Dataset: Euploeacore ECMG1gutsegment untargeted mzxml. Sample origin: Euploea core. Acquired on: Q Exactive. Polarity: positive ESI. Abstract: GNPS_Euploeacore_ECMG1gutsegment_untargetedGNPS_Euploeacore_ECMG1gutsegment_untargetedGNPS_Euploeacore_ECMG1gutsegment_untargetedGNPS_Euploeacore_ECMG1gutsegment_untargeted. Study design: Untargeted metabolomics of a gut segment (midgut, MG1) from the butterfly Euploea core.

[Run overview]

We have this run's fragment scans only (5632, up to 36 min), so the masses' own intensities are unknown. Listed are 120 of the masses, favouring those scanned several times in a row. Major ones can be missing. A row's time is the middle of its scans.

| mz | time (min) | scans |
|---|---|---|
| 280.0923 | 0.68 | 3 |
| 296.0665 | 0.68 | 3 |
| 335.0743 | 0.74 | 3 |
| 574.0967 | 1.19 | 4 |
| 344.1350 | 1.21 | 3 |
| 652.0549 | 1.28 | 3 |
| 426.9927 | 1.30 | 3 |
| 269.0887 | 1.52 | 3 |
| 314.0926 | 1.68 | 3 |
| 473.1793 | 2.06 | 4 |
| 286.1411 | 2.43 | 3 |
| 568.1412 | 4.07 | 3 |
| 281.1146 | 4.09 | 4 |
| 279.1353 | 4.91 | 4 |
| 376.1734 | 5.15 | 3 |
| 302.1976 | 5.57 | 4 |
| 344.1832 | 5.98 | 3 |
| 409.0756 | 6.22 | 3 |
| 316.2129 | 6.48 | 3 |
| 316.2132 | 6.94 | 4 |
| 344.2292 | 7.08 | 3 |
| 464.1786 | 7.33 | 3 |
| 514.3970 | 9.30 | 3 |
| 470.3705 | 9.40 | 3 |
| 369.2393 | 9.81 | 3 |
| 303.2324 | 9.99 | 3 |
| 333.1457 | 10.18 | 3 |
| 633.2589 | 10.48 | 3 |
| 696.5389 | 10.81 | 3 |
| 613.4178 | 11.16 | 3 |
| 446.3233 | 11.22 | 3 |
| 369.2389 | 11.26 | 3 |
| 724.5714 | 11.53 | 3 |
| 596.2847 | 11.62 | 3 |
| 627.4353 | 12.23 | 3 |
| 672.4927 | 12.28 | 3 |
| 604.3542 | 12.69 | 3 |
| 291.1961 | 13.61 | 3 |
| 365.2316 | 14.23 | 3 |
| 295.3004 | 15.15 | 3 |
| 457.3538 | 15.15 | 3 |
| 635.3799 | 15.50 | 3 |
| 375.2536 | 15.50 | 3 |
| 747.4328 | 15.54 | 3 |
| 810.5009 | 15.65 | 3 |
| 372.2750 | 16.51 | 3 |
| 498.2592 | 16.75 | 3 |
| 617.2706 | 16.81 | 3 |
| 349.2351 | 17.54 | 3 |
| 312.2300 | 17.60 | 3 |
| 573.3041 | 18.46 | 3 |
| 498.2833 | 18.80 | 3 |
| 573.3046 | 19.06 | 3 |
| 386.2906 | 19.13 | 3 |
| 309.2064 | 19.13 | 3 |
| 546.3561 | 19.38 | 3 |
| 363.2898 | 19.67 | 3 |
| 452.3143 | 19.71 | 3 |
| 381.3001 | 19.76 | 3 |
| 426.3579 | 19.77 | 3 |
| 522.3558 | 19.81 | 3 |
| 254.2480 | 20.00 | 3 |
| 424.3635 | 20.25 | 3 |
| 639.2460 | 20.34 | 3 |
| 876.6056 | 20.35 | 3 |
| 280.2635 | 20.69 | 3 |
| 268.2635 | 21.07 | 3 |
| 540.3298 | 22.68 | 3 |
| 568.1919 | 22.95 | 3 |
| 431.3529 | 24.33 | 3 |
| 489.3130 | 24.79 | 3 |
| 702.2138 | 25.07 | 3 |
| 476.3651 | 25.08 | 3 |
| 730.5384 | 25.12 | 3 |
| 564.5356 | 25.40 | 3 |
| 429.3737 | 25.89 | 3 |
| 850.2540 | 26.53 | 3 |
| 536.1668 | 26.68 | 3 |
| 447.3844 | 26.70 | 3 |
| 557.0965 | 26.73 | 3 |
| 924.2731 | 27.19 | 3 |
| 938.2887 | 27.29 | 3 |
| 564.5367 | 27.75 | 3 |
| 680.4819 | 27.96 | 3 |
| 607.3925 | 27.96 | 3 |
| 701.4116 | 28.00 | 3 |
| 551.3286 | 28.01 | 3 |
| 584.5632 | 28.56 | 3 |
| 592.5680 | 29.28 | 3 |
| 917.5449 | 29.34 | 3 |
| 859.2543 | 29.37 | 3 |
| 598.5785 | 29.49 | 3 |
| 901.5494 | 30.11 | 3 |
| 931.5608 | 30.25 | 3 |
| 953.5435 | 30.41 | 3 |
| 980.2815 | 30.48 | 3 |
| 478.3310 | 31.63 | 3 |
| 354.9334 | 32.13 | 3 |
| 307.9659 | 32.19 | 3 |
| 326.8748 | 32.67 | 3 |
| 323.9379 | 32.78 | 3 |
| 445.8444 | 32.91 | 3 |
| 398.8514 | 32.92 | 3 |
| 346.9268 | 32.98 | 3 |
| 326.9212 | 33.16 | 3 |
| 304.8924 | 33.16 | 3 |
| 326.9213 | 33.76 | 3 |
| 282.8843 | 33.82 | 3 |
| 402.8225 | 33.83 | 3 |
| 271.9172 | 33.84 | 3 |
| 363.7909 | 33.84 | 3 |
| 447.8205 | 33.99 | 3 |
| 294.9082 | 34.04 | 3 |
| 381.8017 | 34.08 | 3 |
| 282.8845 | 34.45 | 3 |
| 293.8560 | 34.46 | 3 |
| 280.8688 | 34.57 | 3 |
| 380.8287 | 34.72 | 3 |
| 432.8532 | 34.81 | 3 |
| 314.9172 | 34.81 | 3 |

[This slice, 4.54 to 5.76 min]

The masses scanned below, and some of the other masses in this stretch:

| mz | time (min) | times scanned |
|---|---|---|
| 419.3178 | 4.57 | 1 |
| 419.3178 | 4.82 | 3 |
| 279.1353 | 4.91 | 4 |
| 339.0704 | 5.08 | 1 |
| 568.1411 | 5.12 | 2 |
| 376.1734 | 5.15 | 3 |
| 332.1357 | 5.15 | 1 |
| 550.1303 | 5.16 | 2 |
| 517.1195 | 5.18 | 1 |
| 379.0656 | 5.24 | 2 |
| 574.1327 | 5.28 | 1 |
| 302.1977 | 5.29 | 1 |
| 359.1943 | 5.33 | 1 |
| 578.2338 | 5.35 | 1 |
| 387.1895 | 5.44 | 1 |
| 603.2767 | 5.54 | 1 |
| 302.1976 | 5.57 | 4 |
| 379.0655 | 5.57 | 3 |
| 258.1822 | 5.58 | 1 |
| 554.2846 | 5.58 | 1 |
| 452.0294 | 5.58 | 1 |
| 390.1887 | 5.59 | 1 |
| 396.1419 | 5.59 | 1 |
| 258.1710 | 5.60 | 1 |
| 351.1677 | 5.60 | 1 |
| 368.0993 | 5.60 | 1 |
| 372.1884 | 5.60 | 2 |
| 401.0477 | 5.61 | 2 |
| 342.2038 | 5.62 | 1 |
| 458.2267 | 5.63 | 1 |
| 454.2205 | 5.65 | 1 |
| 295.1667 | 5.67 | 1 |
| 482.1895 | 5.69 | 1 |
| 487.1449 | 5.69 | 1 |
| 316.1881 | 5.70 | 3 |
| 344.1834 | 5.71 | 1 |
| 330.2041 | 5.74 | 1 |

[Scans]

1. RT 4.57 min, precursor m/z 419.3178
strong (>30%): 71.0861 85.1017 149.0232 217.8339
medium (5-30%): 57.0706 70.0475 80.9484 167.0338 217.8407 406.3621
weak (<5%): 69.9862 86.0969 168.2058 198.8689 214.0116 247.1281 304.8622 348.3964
C26H43O4+; most likely C26H42O4 as [M+H]+. No structure assigned. This scan alone may not settle the call. (p = 0.82).
Candidates for C26H42O4 [M+H]+, with the chance of each:
Maxacalcitol, C=C1C(=CC=C2CCCC3(C)C2CCC3C(C)OCCC(C)(C)O)CC(O)CC1O: 0.29
Diisononyl phthalate, CC(C)CCCCCCOC(=O)c1ccccc1C(=O)OCCCCCCC(C)C: 0.06
bis(4,6-dimethylheptyl) benzene-1,2-dicarboxylate, CC(C)CC(C)CCCOC(=O)c1ccccc1C(=O)OCCCC(C)CC(C)C: 0.04
Octyl decyl phthalate, CCCCCCCCCCOC(=O)c1ccccc1C(=O)OCCCCCCCC: 0.03
none of these: 0.58

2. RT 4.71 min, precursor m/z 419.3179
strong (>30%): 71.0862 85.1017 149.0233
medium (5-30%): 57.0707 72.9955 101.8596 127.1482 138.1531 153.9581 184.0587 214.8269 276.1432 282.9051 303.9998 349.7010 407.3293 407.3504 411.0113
Tentative composition C26H43O4+. The call may need more than this one scan. (p = 0.55).
Candidates for C26H42O4 [M+H]+, with the chance of each:
Diisononyl phthalate, CC(C)CCCCCCOC(=O)c1ccccc1C(=O)OCCCCCCC(C)C: 0.16
Maxacalcitol, C=C1C(=CC=C2CCCC3(C)C2CCC3C(C)OCCC(C)(C)O)CC(O)CC1O: 0.12
Bis(3,5,5-trimethylhexyl) phthalate, CC(CCOC(=O)c1ccccc1C(=O)OCCC(C)CC(C)(C)C)CC(C)(C)C: 0.05
Dinonyl phthalate, CCCCCCCCCOC(=O)c1ccccc1C(=O)OCCCCCCCCC: 0.04
none of these: 0.63

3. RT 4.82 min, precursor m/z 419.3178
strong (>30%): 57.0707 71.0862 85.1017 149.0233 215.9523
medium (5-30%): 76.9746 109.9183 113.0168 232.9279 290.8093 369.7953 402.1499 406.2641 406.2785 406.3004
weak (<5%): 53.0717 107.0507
Small ions: 85.1017 C6H13+, 71.0862 C5H11+, 57.0707 C4H9+.

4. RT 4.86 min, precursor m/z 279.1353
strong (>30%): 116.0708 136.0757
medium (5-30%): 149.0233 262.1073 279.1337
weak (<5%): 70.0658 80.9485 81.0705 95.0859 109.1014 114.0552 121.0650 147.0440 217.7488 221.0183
Putatively tyrosyl-proline (C14H18N2O4, [M+H]+): NC(Cc1ccc(O)cc1)C(=O)N1CCCC1C(=O)O A positional isomer or stereoisomer could give the same spectrum. Belongs to Carboxylic acids and derivatives.

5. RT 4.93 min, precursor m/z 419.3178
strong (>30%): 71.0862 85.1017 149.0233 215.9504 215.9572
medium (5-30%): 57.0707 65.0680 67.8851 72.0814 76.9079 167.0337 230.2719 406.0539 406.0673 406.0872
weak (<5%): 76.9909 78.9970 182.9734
Small ions: 85.1017 C6H13+, 72.0814 C4H10N+, 71.0862 C5H11+, 57.0707 C4H9+. Tentative formulas, best first: C26H43O4+ 0.30. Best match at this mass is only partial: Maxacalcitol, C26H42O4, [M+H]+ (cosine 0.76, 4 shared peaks).

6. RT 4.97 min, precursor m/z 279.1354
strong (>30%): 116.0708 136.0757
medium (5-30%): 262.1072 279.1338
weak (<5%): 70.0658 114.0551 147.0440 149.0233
[M+H]+ of tyrosyl-proline (C14H18N2O4); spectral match. C(=O)(C(N)Cc1ccc(O)cc1)N1CCCC1C(=O)O Stereochemistry is not determined. Class: Organic acids and derivatives / Carboxylic acids and derivatives.

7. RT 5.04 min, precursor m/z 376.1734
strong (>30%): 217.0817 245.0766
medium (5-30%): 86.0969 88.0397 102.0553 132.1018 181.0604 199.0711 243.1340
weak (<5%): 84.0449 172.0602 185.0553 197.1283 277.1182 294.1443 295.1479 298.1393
C15H26N3O8+; most likely C15H25N3O8 as [M+H]+. No structure assigned. (p = 0.96). Class: Polypeptides.
Candidates for C15H25N3O8 [M+H]+, with the chance of each:
Asp-Glu-Leu, CC(C)CC(NC(=O)C(CCC(=O)O)NC(=O)C(N)CC(=O)O)C(=O)O: 0.10
Asp-Glu-Ile, CCC(C)C(NC(=O)C(CCC(=O)O)NC(=O)C(N)CC(=O)O)C(=O)O: 0.07
Glu-Asp-Ile, CCC(C)C(NC(=O)C(CC(=O)O)NC(=O)C(N)CCC(=O)O)C(=O)O: 0.04
none of these: 0.79

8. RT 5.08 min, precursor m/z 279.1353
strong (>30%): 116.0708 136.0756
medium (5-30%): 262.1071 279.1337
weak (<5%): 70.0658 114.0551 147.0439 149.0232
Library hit: tyrosyl-proline; C14H18N2O4; [M+H]+; NC(Cc1ccc(O)cc1)C(=O)N1CCCC1C(=O)O. Compound class: Organic acids and derivatives / Carboxylic acids and derivatives.

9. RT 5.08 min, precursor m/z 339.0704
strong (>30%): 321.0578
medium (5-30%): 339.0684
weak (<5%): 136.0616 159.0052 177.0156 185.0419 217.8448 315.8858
C13H16NaO9+; most likely C13H16O9 as [M+Na]+. No structure assigned. (p = 0.97)

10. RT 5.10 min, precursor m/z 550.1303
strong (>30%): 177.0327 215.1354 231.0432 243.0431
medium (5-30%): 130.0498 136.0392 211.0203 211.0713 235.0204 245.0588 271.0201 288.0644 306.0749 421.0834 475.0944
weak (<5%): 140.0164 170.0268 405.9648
C19H28N5O10S2+; most likely C19H27N5O10S2 as [M+H]+. No structure assigned. (p = 0.78) Class: Carboxylic acids and derivatives.

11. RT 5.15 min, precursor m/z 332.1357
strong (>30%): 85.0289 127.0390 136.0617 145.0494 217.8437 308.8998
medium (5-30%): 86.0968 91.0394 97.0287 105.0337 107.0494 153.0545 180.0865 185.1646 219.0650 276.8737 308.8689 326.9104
Small ions: 107.0494 C7H7O+, 97.0287 C5H5O2+, 91.0394 C3H7O3+, 86.0968 C5H12N+, 85.0289 C4H5O2+. Commonly read as 86.0968 (leucine or isoleucine immonium), though other structures fit.

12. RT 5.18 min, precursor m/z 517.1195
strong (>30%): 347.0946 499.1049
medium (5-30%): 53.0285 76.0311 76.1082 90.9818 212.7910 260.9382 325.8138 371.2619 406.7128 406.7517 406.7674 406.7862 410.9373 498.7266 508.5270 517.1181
Tentative composition C28H23Cl2N4O2+. (p = 0.58)

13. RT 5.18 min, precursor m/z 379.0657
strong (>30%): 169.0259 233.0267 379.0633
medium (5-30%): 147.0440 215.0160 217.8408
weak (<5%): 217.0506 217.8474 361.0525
Tentatively Coumaroyl + C6H9O8, O=C(C=Cc1ccc(O)cc1)OC(C(=O)O)C(O)C(O)C(O)C(=O)O (C15H16O10, [M+Na]+). (p = 0.65).
Candidates for C15H16O10 [M+Na]+, with the chance of each:
Coumaroyl + C6H9O8, O=C(C=Cc1ccc(O)cc1)OC(C(=O)O)C(O)C(O)C(O)C(=O)O: 0.65
none of these: 0.35

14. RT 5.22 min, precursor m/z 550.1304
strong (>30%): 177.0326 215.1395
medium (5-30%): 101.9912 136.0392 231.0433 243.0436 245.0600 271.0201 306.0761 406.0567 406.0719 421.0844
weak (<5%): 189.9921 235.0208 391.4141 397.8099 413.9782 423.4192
Tentative composition C19H28N5O10S2+. This scan alone may not settle the call. (p = 0.73)

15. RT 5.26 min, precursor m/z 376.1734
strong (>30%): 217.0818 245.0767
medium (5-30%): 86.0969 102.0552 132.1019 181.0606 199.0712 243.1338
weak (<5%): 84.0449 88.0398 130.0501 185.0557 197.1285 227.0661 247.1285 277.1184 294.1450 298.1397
C15H26N3O8+; most likely C15H25N3O8 as [M+H]+. No structure assigned. (p = 0.97). Class: Polypeptides.
Candidates for C15H25N3O8 [M+H]+, with the chance of each:
Asp-Glu-Leu, CC(C)CC(NC(=O)C(CCC(=O)O)NC(=O)C(N)CC(=O)O)C(=O)O: 0.10
Asp-Glu-Ile, CCC(C)C(NC(=O)C(CCC(=O)O)NC(=O)C(N)CC(=O)O)C(=O)O: 0.07
Glu-Asp-Ile, CCC(C)C(NC(=O)C(CC(=O)O)NC(=O)C(N)CCC(=O)O)C(=O)O: 0.04
none of these: 0.79

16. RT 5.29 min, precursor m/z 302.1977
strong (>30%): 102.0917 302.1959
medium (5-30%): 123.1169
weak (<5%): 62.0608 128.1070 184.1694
Tentatively CC1(C)CC(OC(=O)CCC(=O)O)CC(C)(C)N1CCO (C15H27NO5, [M+H]+). (p = 0.65).
Candidates for C15H27NO5 [M+H]+, with the chance of each:
CC1(C)CC(OC(=O)CCC(=O)O)CC(C)(C)N1CCO: 0.65
CC1(C)CC(O)CC(C)(C)N1CCOC(=O)CCC(=O)O: 0.05
CCON1C(C)(C)CC(OC(=O)CCC(=O)O)CC1(C)C: 0.04
CC(O)N1C(C)(C)CC(OC(=O)CCC(=O)O)CC1(C)C: 0.03
none of these: 0.23

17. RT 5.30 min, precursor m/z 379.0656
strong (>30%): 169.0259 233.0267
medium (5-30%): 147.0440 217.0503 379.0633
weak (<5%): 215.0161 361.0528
Tentatively Coumaroyl + C6H9O8, O=C(C=Cc1ccc(O)cc1)OC(C(=O)O)C(O)C(O)C(O)C(=O)O (C15H16O10, [M+Na]+). (p = 0.64).
Candidates for C15H16O10 [M+Na]+, with the chance of each:
Coumaroyl + C6H9O8, O=C(C=Cc1ccc(O)cc1)OC(C(=O)O)C(O)C(O)C(O)C(=O)O: 0.64
none of these: 0.36

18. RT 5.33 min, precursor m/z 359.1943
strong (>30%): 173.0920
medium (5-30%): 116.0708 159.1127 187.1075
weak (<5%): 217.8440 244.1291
Small ions: 173.0920 C7H13N2O3+, 116.0708 C5H10NO2+. Tentative formulas, best first: C15H27N4O6+ 0.11; C18H28N2NaO4+ 0.09.

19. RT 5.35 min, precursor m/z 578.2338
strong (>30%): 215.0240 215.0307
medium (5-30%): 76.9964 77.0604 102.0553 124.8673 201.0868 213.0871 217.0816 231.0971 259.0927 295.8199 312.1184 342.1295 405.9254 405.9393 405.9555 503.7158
Small ions: 102.0553 C4H8NO2+, 77.0604 C3H9O2+.

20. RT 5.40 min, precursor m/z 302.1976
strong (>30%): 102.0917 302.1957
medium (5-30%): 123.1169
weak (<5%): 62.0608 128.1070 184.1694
Tentatively CC1(C)CC(OC(=O)CCC(=O)O)CC(C)(C)N1CCO (C15H27NO5, [M+H]+). (p = 0.65).
Candidates for C15H27NO5 [M+H]+, with the chance of each:
CC1(C)CC(OC(=O)CCC(=O)O)CC(C)(C)N1CCO: 0.65
CC1(C)CC(O)CC(C)(C)N1CCOC(=O)CCC(=O)O: 0.05
CCON1C(C)(C)CC(OC(=O)CCC(=O)O)CC1(C)C: 0.04
CC(O)N1C(C)(C)CC(OC(=O)CCC(=O)O)CC1(C)C: 0.03
none of these: 0.23

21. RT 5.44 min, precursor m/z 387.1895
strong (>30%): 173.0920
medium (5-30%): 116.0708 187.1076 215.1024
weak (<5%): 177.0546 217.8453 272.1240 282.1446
Small ions: 173.0920 C7H13N2O3+, 116.0708 C5H10NO2+. Tentative formulas, best first: C19H28N2NaO5+ 0.11.

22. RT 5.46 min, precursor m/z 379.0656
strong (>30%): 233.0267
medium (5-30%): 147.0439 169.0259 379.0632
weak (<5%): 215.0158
Tentatively Coumaroyl + C6H9O8, O=C(C=Cc1ccc(O)cc1)OC(C(=O)O)C(O)C(O)C(O)C(=O)O (C15H16O10, [M+Na]+). (p = 0.66).
Candidates for C15H16O10 [M+Na]+, with the chance of each:
Coumaroyl + C6H9O8, O=C(C=Cc1ccc(O)cc1)OC(C(=O)O)C(O)C(O)C(O)C(=O)O: 0.66
none of these: 0.34

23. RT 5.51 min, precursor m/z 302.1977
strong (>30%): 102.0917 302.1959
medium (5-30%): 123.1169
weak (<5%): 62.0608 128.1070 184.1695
Tentatively CC1(C)CC(OC(=O)CCC(=O)O)CC(C)(C)N1CCO (C15H27NO5, [M+H]+). (p = 0.65).
Candidates for C15H27NO5 [M+H]+, with the chance of each:
CC1(C)CC(OC(=O)CCC(=O)O)CC(C)(C)N1CCO: 0.65
CC1(C)CC(O)CC(C)(C)N1CCOC(=O)CCC(=O)O: 0.05
CCON1C(C)(C)CC(OC(=O)CCC(=O)O)CC1(C)C: 0.04
CC(O)N1C(C)(C)CC(OC(=O)CCC(=O)O)CC1(C)C: 0.03
none of these: 0.23

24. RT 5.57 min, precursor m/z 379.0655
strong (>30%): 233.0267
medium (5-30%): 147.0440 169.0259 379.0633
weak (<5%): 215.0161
Tentatively Coumaroyl + C6H9O8, O=C(C=Cc1ccc(O)cc1)OC(C(=O)O)C(O)C(O)C(O)C(=O)O (C15H16O10, [M+Na]+). (p = 0.66).
Candidates for C15H16O10 [M+Na]+, with the chance of each:
Coumaroyl + C6H9O8, O=C(C=Cc1ccc(O)cc1)OC(C(=O)O)C(O)C(O)C(O)C(=O)O: 0.66
none of these: 0.34

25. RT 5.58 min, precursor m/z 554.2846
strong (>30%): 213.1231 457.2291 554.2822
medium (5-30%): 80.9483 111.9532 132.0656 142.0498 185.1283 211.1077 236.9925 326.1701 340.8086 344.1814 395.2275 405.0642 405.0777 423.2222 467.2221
Small ions: 142.0498 C6H8NO3+, 132.0656 C5H10NO3+.

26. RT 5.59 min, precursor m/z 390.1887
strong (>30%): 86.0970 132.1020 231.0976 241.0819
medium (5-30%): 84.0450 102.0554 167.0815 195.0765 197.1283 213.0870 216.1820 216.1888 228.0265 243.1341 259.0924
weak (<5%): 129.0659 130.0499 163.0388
Tentatively Glu-Glu-Leu, CC(C)CC(NC(=O)C(CCC(=O)O)NC(=O)C(N)CCC(=O)O)C(=O)O or a related isomer (C16H27N3O8, [M+H]+). (p = 0.52). Class: Polypeptides.
Candidates for C16H27N3O8 [M+H]+, with the chance of each:
Glu-Glu-Leu, CC(C)CC(NC(=O)C(CCC(=O)O)NC(=O)C(N)CCC(=O)O)C(=O)O: 0.34
Glu-Glu-Ile, CCC(C)C(NC(=O)C(CCC(=O)O)NC(=O)C(N)CCC(=O)O)C(=O)O: 0.10
none of these: 0.56

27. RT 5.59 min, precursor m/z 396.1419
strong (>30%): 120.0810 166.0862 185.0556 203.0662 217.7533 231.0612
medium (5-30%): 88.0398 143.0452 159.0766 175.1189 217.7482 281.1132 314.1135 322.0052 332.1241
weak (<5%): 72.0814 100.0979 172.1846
Tentatively Asp-Asp-Phe, NC(CC(=O)O)C(=O)NC(CC(=O)O)C(=O)NC(Cc1ccccc1)C(=O)O or a related isomer (C17H21N3O8, [M+H]+). (p = 0.63) Class: Polypeptides.

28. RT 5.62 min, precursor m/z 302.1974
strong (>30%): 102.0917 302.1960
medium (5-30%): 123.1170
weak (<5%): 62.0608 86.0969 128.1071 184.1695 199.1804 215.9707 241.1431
Tentatively CC1(C)CC(OC(=O)CCC(=O)O)CC(C)(C)N1CCO (C15H27NO5, [M+H]+). (p = 0.64).
Candidates for C15H27NO5 [M+H]+, with the chance of each:
CC1(C)CC(OC(=O)CCC(=O)O)CC(C)(C)N1CCO: 0.64
CC1(C)CC(O)CC(C)(C)N1CCOC(=O)CCC(=O)O: 0.05
CCON1C(C)(C)CC(OC(=O)CCC(=O)O)CC1(C)C: 0.04
CC(O)N1C(C)(C)CC(OC(=O)CCC(=O)O)CC1(C)C: 0.03
none of these: 0.24

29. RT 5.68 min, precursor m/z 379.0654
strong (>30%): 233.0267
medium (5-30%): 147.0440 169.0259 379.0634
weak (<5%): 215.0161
Tentatively Coumaroyl + C6H9O8, O=C(C=Cc1ccc(O)cc1)OC(C(=O)O)C(O)C(O)C(O)C(=O)O (C15H16O10, [M+Na]+). (p = 0.66).
Candidates for C15H16O10 [M+Na]+, with the chance of each:
Coumaroyl + C6H9O8, O=C(C=Cc1ccc(O)cc1)OC(C(=O)O)C(O)C(O)C(O)C(=O)O: 0.66
none of these: 0.34

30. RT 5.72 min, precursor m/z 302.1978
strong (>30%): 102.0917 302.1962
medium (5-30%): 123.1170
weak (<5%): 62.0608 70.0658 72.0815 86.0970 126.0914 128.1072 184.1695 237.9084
Tentatively CC1(C)CC(OC(=O)CCC(=O)O)CC(C)(C)N1CCO (C15H27NO5, [M+H]+). (p = 0.63).
Candidates for C15H27NO5 [M+H]+, with the chance of each:
CC1(C)CC(OC(=O)CCC(=O)O)CC(C)(C)N1CCO: 0.63
CC1(C)CC(O)CC(C)(C)N1CCOC(=O)CCC(=O)O: 0.05
CCON1C(C)(C)CC(OC(=O)CCC(=O)O)CC1(C)C: 0.04
CC(O)N1C(C)(C)CC(OC(=O)CCC(=O)O)CC1(C)C: 0.03
none of these: 0.25

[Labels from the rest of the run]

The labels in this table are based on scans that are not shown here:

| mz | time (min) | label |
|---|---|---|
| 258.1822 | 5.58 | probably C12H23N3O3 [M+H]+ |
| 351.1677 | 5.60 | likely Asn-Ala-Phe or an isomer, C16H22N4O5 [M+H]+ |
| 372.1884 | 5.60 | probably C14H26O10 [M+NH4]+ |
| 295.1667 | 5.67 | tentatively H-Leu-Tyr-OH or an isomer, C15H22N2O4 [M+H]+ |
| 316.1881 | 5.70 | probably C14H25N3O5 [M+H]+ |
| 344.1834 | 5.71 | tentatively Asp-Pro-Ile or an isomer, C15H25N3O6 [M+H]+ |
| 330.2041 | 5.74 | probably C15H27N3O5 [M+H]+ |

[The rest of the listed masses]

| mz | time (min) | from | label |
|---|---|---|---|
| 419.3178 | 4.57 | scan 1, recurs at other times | probably C26H42O4 [M+H]+ (perhaps background, or a peak's tail) |
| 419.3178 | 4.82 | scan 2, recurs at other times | tentatively C26H43O4+ (perhaps background, or a peak's tail) |
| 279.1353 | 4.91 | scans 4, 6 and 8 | putatively tyrosyl-proline, C14H18N2O4 [M+H]+ |
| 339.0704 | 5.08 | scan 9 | probably C13H16O9 [M+Na]+ |
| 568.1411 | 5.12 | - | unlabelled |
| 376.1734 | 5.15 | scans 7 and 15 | probably C15H25N3O8 [M+H]+ |
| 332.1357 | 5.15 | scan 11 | unlabelled |
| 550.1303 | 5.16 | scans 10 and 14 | probably C19H27N5O10S2 [M+H]+ |
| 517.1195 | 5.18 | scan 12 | tentatively C28H23Cl2N4O2+ |
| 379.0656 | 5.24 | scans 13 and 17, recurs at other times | tentatively Coumaroyl + C6H9O8, C15H16O10 [M+Na]+ (perhaps background, or a peak's tail) |
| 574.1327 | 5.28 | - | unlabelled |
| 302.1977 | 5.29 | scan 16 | tentatively CC1(C)CC(OC(=O)CCC(=O)O)CC(C)(C)N1CCO, C15H27NO5 [M+H]+, usually a lab contaminant |
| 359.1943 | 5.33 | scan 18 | unlabelled |
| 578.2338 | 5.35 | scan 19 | unlabelled |
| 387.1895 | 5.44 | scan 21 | unlabelled |
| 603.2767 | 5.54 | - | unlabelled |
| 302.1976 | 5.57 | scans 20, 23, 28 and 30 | tentatively CC1(C)CC(OC(=O)CCC(=O)O)CC(C)(C)N1CCO, C15H27NO5 [M+H]+, usually a lab contaminant |
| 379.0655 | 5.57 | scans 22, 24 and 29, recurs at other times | tentatively Coumaroyl + C6H9O8, C15H16O10 [M+Na]+ (perhaps background, or a peak's tail) |
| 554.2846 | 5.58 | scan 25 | unlabelled |
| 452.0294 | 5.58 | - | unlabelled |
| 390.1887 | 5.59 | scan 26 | tentatively Glu-Glu-Leu or an isomer, C16H27N3O8 [M+H]+ |
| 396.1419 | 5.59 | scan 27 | tentatively Asp-Asp-Phe or an isomer, C17H21N3O8 [M+H]+ |
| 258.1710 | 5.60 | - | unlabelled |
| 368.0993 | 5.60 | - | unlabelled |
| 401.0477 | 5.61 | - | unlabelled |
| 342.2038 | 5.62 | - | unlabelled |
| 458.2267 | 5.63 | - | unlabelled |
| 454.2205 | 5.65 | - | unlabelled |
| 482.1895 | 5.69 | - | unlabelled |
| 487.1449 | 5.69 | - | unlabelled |